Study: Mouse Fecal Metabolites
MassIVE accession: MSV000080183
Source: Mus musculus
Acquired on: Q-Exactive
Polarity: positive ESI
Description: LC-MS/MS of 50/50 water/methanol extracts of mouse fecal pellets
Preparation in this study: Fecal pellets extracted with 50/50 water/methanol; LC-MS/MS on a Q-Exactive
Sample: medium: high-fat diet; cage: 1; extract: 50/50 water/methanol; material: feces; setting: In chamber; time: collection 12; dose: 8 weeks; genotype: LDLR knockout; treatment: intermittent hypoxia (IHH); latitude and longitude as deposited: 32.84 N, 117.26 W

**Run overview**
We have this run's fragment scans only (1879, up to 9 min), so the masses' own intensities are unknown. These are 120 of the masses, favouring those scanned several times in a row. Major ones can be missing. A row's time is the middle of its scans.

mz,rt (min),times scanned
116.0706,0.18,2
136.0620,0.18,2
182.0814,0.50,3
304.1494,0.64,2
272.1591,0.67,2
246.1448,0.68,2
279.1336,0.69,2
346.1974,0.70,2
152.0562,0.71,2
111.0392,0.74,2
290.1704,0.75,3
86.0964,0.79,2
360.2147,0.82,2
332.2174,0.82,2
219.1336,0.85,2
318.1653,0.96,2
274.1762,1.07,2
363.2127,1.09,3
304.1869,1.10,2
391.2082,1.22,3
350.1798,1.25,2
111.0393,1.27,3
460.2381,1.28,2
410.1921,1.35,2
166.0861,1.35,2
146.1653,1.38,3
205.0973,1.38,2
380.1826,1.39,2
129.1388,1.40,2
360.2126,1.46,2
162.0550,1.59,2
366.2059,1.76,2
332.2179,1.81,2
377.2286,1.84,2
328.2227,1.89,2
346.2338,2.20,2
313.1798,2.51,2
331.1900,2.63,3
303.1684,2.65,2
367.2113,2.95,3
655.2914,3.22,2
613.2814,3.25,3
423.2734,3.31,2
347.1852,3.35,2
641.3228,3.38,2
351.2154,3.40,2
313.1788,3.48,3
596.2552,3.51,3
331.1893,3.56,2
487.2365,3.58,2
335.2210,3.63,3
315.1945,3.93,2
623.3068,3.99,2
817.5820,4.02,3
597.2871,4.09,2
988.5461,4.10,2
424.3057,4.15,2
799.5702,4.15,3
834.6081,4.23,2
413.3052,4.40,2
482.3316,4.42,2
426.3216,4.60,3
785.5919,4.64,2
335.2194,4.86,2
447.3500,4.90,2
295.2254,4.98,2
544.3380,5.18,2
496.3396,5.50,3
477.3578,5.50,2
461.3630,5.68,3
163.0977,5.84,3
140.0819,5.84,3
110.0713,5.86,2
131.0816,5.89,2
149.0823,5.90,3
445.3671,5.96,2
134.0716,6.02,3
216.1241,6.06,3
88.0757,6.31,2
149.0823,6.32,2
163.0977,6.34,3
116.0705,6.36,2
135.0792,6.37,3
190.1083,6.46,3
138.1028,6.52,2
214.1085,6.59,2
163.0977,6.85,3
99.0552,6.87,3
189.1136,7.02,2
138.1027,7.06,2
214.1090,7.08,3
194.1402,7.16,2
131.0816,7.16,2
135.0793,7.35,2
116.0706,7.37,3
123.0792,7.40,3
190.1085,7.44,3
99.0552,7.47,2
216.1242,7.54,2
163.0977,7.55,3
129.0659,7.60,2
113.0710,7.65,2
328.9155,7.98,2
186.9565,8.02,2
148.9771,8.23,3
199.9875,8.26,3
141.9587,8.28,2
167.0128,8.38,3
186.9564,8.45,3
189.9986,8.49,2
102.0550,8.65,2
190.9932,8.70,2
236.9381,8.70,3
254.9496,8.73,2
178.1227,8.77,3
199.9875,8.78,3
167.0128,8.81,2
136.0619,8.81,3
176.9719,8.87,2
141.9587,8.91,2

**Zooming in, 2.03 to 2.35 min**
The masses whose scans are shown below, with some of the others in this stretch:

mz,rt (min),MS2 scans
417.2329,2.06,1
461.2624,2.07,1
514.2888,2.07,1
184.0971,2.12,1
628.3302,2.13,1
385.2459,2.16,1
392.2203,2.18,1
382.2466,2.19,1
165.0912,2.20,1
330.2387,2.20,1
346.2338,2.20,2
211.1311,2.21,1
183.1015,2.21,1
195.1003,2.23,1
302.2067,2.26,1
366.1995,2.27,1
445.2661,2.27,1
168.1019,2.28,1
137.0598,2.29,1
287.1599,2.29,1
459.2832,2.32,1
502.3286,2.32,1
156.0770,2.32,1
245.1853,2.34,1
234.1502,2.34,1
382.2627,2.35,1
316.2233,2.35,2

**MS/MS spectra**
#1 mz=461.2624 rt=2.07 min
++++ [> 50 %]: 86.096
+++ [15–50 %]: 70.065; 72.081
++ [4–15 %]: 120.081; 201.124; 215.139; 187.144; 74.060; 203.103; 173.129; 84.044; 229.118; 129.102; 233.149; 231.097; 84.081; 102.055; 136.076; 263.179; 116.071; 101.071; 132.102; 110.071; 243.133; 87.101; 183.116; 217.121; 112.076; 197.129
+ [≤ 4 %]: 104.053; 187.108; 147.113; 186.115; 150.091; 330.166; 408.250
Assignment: C20H37N4O8+; most likely C20H36N4O8 as [M+H]+. No structure assigned. A better scan would help confirm this.
Annotated peaks: 243.133 C11H19N2O4+ | 233.149 C10H21N2O4+ | 231.097 C9H15N2O5+ | 229.118 C10H17N2O4+ | 217.121 C14H17O2+ | 215.139 C10H19N2O3+ | 203.103 C8H15N2O4+ | 201.124 C9H17N2O3+ | 197.129 C10H17N2O2+ | 187.144 C9H19N2O2+ | 183.116 C14H15+ | 173.129 C8H17N2O2+ | 136.076 C8H10NO+ | 132.102 C6H14NO2+ | 129.102 C6H13N2O+ | 120.081 C8H10N+ | 116.071 C5H10NO2+ | 112.076 C6H10NO+ | 110.071 C5H8N3+ | 102.055 C4H8NO2+ | 101.071 C4H9N2O+ | 86.096 C5H12N+ | 84.081 C5H10N+ | 84.044 C4H6NO+ | 74.060 C3H8NO+ | 72.081 C4H10N+ | 70.065 C4H8N+

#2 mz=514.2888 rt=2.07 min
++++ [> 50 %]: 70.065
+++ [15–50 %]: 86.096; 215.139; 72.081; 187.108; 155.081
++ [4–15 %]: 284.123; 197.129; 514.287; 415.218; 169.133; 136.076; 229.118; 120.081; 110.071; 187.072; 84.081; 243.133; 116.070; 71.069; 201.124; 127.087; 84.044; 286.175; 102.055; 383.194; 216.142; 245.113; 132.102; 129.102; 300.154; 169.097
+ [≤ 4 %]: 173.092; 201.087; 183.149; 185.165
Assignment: C23H40N5O8+; most likely C23H39N5O8 as [M+H]+. No structure assigned. Class: Polypeptides. A better scan would help confirm this.
Annotated peaks: 514.287 C23H40N5O8+ precursor | 415.218 C18H31N4O7+ (C5H9NO lost) | 300.154 C13H22N3O5+ | 286.175 C13H24N3O4+ | 284.123 C12H18N3O5+ | 245.113 C10H17N2O5+ | 243.133 C11H19N2O4+ | 229.118 C10H17N2O4+ | 215.139 C10H19N2O3+ | 201.124 C9H17N2O3+ | 197.129 C10H17N2O2+ | 187.108 C8H15N2O3+ | 187.072 C7H11N2O4+ | 169.133 C9H17N2O+ | 169.097 C8H13N2O2+ | 155.081 C7H11N2O2+ | 136.076 C8H10NO+ | 132.102 C6H14NO2+ | 129.102 C6H13N2O+ | 127.087 C6H11N2O+ | 120.081 C8H10N+ | 116.070 C5H10NO2+ | 110.071 C5H8N3+ | 102.055 C4H8NO2+ | 86.096 C5H12N+ | 84.081 C5H10N+ | 84.044 C4H6NO+ | 72.081 C4H10N+ | 70.065 C4H8N+

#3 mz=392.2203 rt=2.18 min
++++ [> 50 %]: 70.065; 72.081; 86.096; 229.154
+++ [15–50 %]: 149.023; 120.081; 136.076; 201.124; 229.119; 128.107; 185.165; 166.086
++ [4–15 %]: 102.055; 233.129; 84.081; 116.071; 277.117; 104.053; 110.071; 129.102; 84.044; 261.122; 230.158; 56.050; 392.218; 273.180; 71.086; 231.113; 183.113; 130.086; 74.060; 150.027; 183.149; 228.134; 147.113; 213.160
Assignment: [M+H]+ of C20H29N3O5; a weak lead is Tyr-Pro-Ile, CCC(C)C(NC(=O)C1CCCN1C(=O)C(N)Cc1ccc(O)cc1)C(=O)O or something close to it.
Annotated peaks: 392.218 C20H30N3O5+ precursor | 277.117 C14H17N2O4+ | 273.180 C13H25N2O4+ | 261.122 C14H17N2O3+ | 233.129 C13H17N2O2+ | 231.113 C13H15N2O2+ | 229.154 C11H21N2O3+ | 229.119 C10H17N2O4+ | 228.134 C10H18N3O3+ | 213.160 C11H21N2O2+ | 201.124 C9H17N2O3+ | 185.165 C10H21N2O+ | 183.149 C10H19N2O+ | 183.113 C9H15N2O2+ | 166.086 C9H12NO2+ | 149.023 C8H5O3+ | 147.113 C6H15N2O2+ | 136.076 C8H10NO+ | 130.086 C6H12NO2+ | 129.102 C6H13N2O+ | 128.107 C7H14NO+ | 120.081 C8H10N+ | 116.071 C5H10NO2+ | 110.071 C5H8N3+ | 102.055 C4H8NO2+ | 86.096 C5H12N+ | 84.081 C5H10N+ | 84.044 C4H6NO+ | 74.060 C3H8NO+ | 72.081 C4H10N+ | 71.086 C5H11+ | 70.065 C4H8N+ | 56.050 C3H6N+

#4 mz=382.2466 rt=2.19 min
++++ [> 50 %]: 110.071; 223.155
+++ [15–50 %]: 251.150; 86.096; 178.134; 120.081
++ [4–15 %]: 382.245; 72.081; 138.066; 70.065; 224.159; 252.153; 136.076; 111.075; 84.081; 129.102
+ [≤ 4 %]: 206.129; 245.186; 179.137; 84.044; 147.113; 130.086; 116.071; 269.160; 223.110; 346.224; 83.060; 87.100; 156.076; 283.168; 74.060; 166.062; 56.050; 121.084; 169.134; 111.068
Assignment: [M+H]+ of C18H31N5O4; a weak lead is CCC(C)C(NC(=O)C(Cc1cnc[nH]1)NC(=O)C(N)CC(C)C)C(=O)O or something close to it. Class: Polypeptides.
Annotated peaks: 382.245 C18H32N5O4+ precursor | 251.150 C12H19N4O2+ | 223.155 C11H19N4O+ | 178.134 C10H16N3+ | 138.066 C6H8N3O+ | 136.076 C8H10NO+ | 129.102 C6H13N2O+ | 120.081 C8H10N+ | 110.071 C5H8N3+ | 86.096 C5H12N+ | 84.081 C5H10N+ | 72.081 C4H10N+ | 70.065 C4H8N+

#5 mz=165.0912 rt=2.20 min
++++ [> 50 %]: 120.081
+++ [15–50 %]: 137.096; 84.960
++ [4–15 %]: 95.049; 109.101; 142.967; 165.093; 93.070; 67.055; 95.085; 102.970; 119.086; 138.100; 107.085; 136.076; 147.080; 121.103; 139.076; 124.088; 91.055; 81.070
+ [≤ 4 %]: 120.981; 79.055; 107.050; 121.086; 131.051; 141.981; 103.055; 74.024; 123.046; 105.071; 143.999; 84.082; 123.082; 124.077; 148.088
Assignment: Precursor loses CO to 137.096. Fragments with one fitting formula: 120.081 C8H10N+, 119.086 C9H11+, 109.101 C8H13+, 107.085 C8H11+, 95.085 C7H11+, 93.070 C7H9+, 67.055 C5H7+.

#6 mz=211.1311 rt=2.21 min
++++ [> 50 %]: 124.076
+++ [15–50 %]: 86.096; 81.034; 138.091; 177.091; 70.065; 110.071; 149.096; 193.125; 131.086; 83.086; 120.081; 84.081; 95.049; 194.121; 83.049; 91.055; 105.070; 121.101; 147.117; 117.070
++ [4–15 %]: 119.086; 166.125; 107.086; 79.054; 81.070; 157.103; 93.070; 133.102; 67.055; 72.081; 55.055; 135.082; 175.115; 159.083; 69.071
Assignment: Fragments with one fitting formula: 121.101 C9H13+, 119.086 C9H11+, 107.086 C8H11+, 105.070 C8H9+, 93.070 C7H9+, 86.096 C5H12N+, 83.086 C6H11+, 81.070 C6H9+, 79.054 C6H7+, 72.081 C4H10N+, 69.071 C5H9+, 55.055 C4H7+.

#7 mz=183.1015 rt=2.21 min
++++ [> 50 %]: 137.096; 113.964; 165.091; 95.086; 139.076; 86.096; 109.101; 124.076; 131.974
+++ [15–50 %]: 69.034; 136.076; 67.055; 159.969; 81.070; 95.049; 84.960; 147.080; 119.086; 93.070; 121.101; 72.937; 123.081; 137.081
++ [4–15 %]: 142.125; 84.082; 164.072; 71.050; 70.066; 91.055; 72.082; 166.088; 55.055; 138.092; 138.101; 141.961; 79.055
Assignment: Precursor loses H2O to 165.091, 2 H2O to 147.080, CH2O2 to 137.096, C2H2O3 to 109.101. Fragments with one fitting formula: 138.092 C8H12NO+, 121.101 C9H13+, 119.086 C9H11+, 109.101 C8H13+, 95.086 C7H11+, 93.070 C7H9+, 91.055 C7H7+, 81.070 C6H9+, 79.055 C6H7+, 72.082 C4H10N+, 71.050 C4H7O+, 67.055 C5H7+, 55.055 C4H7+.

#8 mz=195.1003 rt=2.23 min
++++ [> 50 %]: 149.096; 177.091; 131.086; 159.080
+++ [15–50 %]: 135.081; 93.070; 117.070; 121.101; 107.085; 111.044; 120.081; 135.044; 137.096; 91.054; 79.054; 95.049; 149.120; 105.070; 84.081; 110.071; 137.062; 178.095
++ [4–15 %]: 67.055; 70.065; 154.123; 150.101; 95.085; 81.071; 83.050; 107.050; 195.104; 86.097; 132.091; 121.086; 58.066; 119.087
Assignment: Precursor loses H2O to 177.091, 2 H2O to 159.080, CH2O2 to 149.096, C2H4O2 to 135.081. Fragments with one fitting formula: 131.086 C10H11+, 121.101 C9H13+, 120.081 C8H10N+, 117.070 C9H9+, 107.085 C8H11+, 105.070 C8H9+, 95.085 C7H11+, 93.070 C7H9+, 91.054 C7H7+, 86.097 C5H12N+, 84.081 C5H10N+, 83.050 C5H7O+, 81.071 C6H9+, 79.054 C6H7+, 70.065 C4H8N+, 67.055 C5H7+, 58.066 C3H8N+.

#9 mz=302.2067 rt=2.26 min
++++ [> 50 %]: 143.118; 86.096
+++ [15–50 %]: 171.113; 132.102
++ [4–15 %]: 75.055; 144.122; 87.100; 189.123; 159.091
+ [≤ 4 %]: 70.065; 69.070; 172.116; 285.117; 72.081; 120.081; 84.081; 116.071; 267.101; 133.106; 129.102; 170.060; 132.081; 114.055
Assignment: C14H28N3O4+; most likely C14H27N3O4 as [M+H]+. No structure assigned.
Ranked candidates for C14H27N3O4 [M+H]+: Gly-Ile-Ile, CCC(C)C(NC(=O)C(NC(=O)CN)C(C)CC)C(=O)O 0.17 | Gly-Leu-Ile, CCC(C)C(NC(=O)C(CC(C)C)NC(=O)CN)C(=O)O 0.05 | Gly-Ile-Leu, CCC(C)C(NC(=O)CN)C(=O)NC(CC(C)C)C(=O)O 0.04 | not listed 0.74
Annotated peaks: 189.123 C8H17N2O3+ | 171.113 C8H15N2O2+ | 159.091 C10H11N2+ | 143.118 C7H15N2O+ | 132.102 C6H14NO2+ | 86.096 C5H12N+ | 75.055 C2H7N2O+

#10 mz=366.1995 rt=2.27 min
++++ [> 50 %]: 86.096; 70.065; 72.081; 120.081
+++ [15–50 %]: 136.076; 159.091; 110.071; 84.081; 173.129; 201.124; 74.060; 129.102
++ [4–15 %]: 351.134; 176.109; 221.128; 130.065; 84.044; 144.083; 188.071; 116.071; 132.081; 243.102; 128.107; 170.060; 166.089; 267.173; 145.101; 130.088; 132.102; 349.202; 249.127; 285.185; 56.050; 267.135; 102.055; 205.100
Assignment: [M+H]+ of C18H27N3O5; a weak lead is Ser-Ile-Phe, CCC(C)C(NC(=O)C(N)CO)C(=O)NC(Cc1ccccc1)C(=O)O or something close to it. Class: Polypeptides.
Annotated peaks: 267.135 C13H19N2O4+ (C5H9NO lost) | 243.102 C15H15O3+ | 221.128 C12H17N2O2+ | 205.100 C16H13+ | 201.124 C9H17N2O3+ | 188.071 C11H10NO2+ | 173.129 C8H17N2O2+ | 170.060 C11H8NO+ | 159.091 C10H11N2+ | 145.101 C11H13+ | 136.076 C8H10NO+ | 132.102 C6H14NO2+ | 132.081 C9H10N+ | 130.065 C9H8N+ | 129.102 C6H13N2O+ | 128.107 C7H14NO+ | 120.081 C8H10N+ | 116.071 C5H10NO2+ | 110.071 C5H8N3+ | 102.055 C4H8NO2+ | 86.096 C5H12N+ | 84.081 C5H10N+ | 84.044 C4H6NO+ | 74.060 C3H8NO+ | 72.081 C4H10N+ | 70.065 C4H8N+ | 56.050 C3H6N+

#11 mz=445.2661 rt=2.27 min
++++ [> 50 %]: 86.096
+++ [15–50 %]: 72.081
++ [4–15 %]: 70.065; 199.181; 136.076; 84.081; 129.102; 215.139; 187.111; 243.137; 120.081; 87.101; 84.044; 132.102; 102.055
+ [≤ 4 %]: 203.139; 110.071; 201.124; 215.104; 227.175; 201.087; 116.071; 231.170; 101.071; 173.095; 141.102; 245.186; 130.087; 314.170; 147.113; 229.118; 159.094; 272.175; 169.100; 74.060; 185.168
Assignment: C20H37N4O7+; most likely C20H36N4O7 as [M+H]+. No structure assigned. A better scan would help confirm this.
Annotated peaks: 243.137 C16H19O2+ | 215.139 C10H19N2O3+ | 199.181 C11H23N2O+ | 136.076 C8H10NO+ | 132.102 C6H14NO2+ | 129.102 C6H13N2O+ | 120.081 C8H10N+ | 102.055 C4H8NO2+ | 86.096 C5H12N+ | 84.081 C5H10N+ | 84.044 C4H6NO+ | 72.081 C4H10N+ | 70.065 C4H8N+

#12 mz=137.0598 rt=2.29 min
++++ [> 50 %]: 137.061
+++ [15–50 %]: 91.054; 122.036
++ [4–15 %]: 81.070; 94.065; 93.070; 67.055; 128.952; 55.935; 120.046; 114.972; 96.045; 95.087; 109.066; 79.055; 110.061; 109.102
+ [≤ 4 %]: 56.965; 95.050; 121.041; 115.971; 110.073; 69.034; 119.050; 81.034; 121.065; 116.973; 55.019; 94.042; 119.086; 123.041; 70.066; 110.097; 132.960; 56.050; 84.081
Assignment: Precursor loses CO to 109.066, C2H2O to 95.050, CO2 to 93.070, CH2O2 to 91.054. Fragments with one fitting formula: 121.065 C8H9O+, 109.066 C7H9O+, 96.045 C5H6NO+, 93.070 C7H9+, 91.054 C7H7+, 81.070 C6H9+, 81.034 C5H5O+, 79.055 C6H7+, 69.034 C4H5O+, 67.055 C5H7+, 56.050 C3H6N+, 55.019 C3H3O+.

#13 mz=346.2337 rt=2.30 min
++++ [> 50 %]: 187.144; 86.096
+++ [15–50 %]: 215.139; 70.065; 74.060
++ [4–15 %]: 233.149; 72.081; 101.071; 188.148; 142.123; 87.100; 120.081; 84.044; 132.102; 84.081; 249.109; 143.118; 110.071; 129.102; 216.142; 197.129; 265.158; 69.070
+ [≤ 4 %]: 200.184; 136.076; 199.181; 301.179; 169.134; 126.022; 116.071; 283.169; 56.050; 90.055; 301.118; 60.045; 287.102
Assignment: C16H32N3O5+; most likely C16H31N3O5 as [M+H]+. No structure assigned. Class: Polypeptides.
Ranked candidates for C16H31N3O5 [M+H]+: Thr-Ile-Ile, CCC(C)C(NC(=O)C(NC(=O)C(N)C(C)O)C(C)CC)C(=O)O 0.13 | Thr-Ile-Leu, CCC(C)C(NC(=O)C(N)C(C)O)C(=O)NC(CC(C)C)C(=O)O 0.07 | Thr-Leu-Ile, CCC(C)C(NC(=O)C(CC(C)C)NC(=O)C(N)C(C)O)C(=O)O 0.05 | not listed 0.75
Annotated peaks: 233.149 C10H21N2O4+ | 215.139 C10H19N2O3+ | 197.129 C10H17N2O2+ | 187.144 C9H19N2O2+ | 143.118 C7H15N2O+ | 142.123 C8H16NO+ | 132.102 C6H14NO2+ | 129.102 C6H13N2O+ | 120.081 C8H10N+ | 110.071 C5H8N3+ | 101.071 C4H9N2O+ | 86.096 C5H12N+ | 84.081 C5H10N+ | 84.044 C4H6NO+ | 74.060 C3H8NO+ | 72.081 C4H10N+ | 70.065 C4H8N+ | 69.070 C5H9+

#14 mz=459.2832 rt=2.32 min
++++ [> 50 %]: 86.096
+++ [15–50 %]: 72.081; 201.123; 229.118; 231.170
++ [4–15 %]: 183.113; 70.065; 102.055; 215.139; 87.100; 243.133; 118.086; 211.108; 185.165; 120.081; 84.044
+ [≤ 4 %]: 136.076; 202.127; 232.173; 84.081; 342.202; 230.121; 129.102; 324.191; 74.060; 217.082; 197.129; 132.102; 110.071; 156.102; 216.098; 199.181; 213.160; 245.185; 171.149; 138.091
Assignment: Ion formula probably C21H39N4O7+.
Annotated peaks: 243.133 C11H19N2O4+ | 231.170 C11H23N2O3+ | 229.118 C10H17N2O4+ | 215.139 C10H19N2O3+ | 211.108 C10H15N2O3+ | 201.123 C9H17N2O3+ | 185.165 C10H21N2O+ | 183.113 C9H15N2O2+ | 120.081 C8H10N+ | 118.086 C5H12NO2+ | 102.055 C4H8NO2+ | 86.096 C5H12N+ | 84.044 C4H6NO+ | 72.081 C4H10N+ | 70.065 C4H8N+

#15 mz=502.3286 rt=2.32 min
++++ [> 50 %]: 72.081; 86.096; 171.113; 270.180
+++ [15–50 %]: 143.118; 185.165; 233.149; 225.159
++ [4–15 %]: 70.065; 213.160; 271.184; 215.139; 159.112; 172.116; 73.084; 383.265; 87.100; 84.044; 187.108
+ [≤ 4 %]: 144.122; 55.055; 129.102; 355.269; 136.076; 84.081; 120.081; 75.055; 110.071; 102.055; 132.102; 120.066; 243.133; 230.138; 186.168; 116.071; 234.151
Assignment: Fragments with one fitting formula: 86.096 C5H12N+, 72.081 C4H10N+, 70.065 C4H8N+.

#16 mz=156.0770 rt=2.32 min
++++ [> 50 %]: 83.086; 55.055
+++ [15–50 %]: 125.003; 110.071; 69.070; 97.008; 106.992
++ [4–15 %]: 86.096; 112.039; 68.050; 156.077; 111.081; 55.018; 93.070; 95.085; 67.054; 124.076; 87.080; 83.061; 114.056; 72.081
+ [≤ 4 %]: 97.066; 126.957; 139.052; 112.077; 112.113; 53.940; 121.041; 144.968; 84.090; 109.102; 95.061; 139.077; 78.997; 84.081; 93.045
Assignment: Ion formula C6H10N3O2+; adduct and structure open. Much of the strong signal is not assigned to this ion.

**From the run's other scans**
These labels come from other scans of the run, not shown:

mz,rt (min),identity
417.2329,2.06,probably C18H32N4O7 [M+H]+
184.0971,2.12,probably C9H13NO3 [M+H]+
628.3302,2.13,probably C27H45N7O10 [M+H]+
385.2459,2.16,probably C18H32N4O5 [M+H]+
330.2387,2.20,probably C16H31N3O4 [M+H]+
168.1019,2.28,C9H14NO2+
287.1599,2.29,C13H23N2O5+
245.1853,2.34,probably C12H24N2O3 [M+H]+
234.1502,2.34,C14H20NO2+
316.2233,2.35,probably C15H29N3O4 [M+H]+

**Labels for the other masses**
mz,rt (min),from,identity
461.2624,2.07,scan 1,probably C20H36N4O8 [M+H]+
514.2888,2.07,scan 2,probably C23H39N5O8 [M+H]+
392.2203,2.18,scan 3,"tentatively Tyr-Pro-Ile or an isomer, C20H29N3O5 [M+H]+"
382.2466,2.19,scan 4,"tentatively CCC(C)C(NC(=O)C(Cc1cnc[nH]1)NC(=O)C(N)CC(C)C)C(=O)O or an isomer, C18H31N5O4 [M+H]+"
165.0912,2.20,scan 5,unknown
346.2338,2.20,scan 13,probably C16H31N3O5 [M+H]+
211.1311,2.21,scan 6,unknown
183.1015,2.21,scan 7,unknown
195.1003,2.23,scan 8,unknown
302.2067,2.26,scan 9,probably C14H27N3O4 [M+H]+
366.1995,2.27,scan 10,"tentatively Ser-Ile-Phe or an isomer, C18H27N3O5 [M+H]+"
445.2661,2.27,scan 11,probably C20H36N4O7 [M+H]+
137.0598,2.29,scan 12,unknown
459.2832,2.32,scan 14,tentatively C21H39N4O7+
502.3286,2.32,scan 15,unknown
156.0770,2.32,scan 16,probably C6H10N3O2+ (the spectrum may be mixed)
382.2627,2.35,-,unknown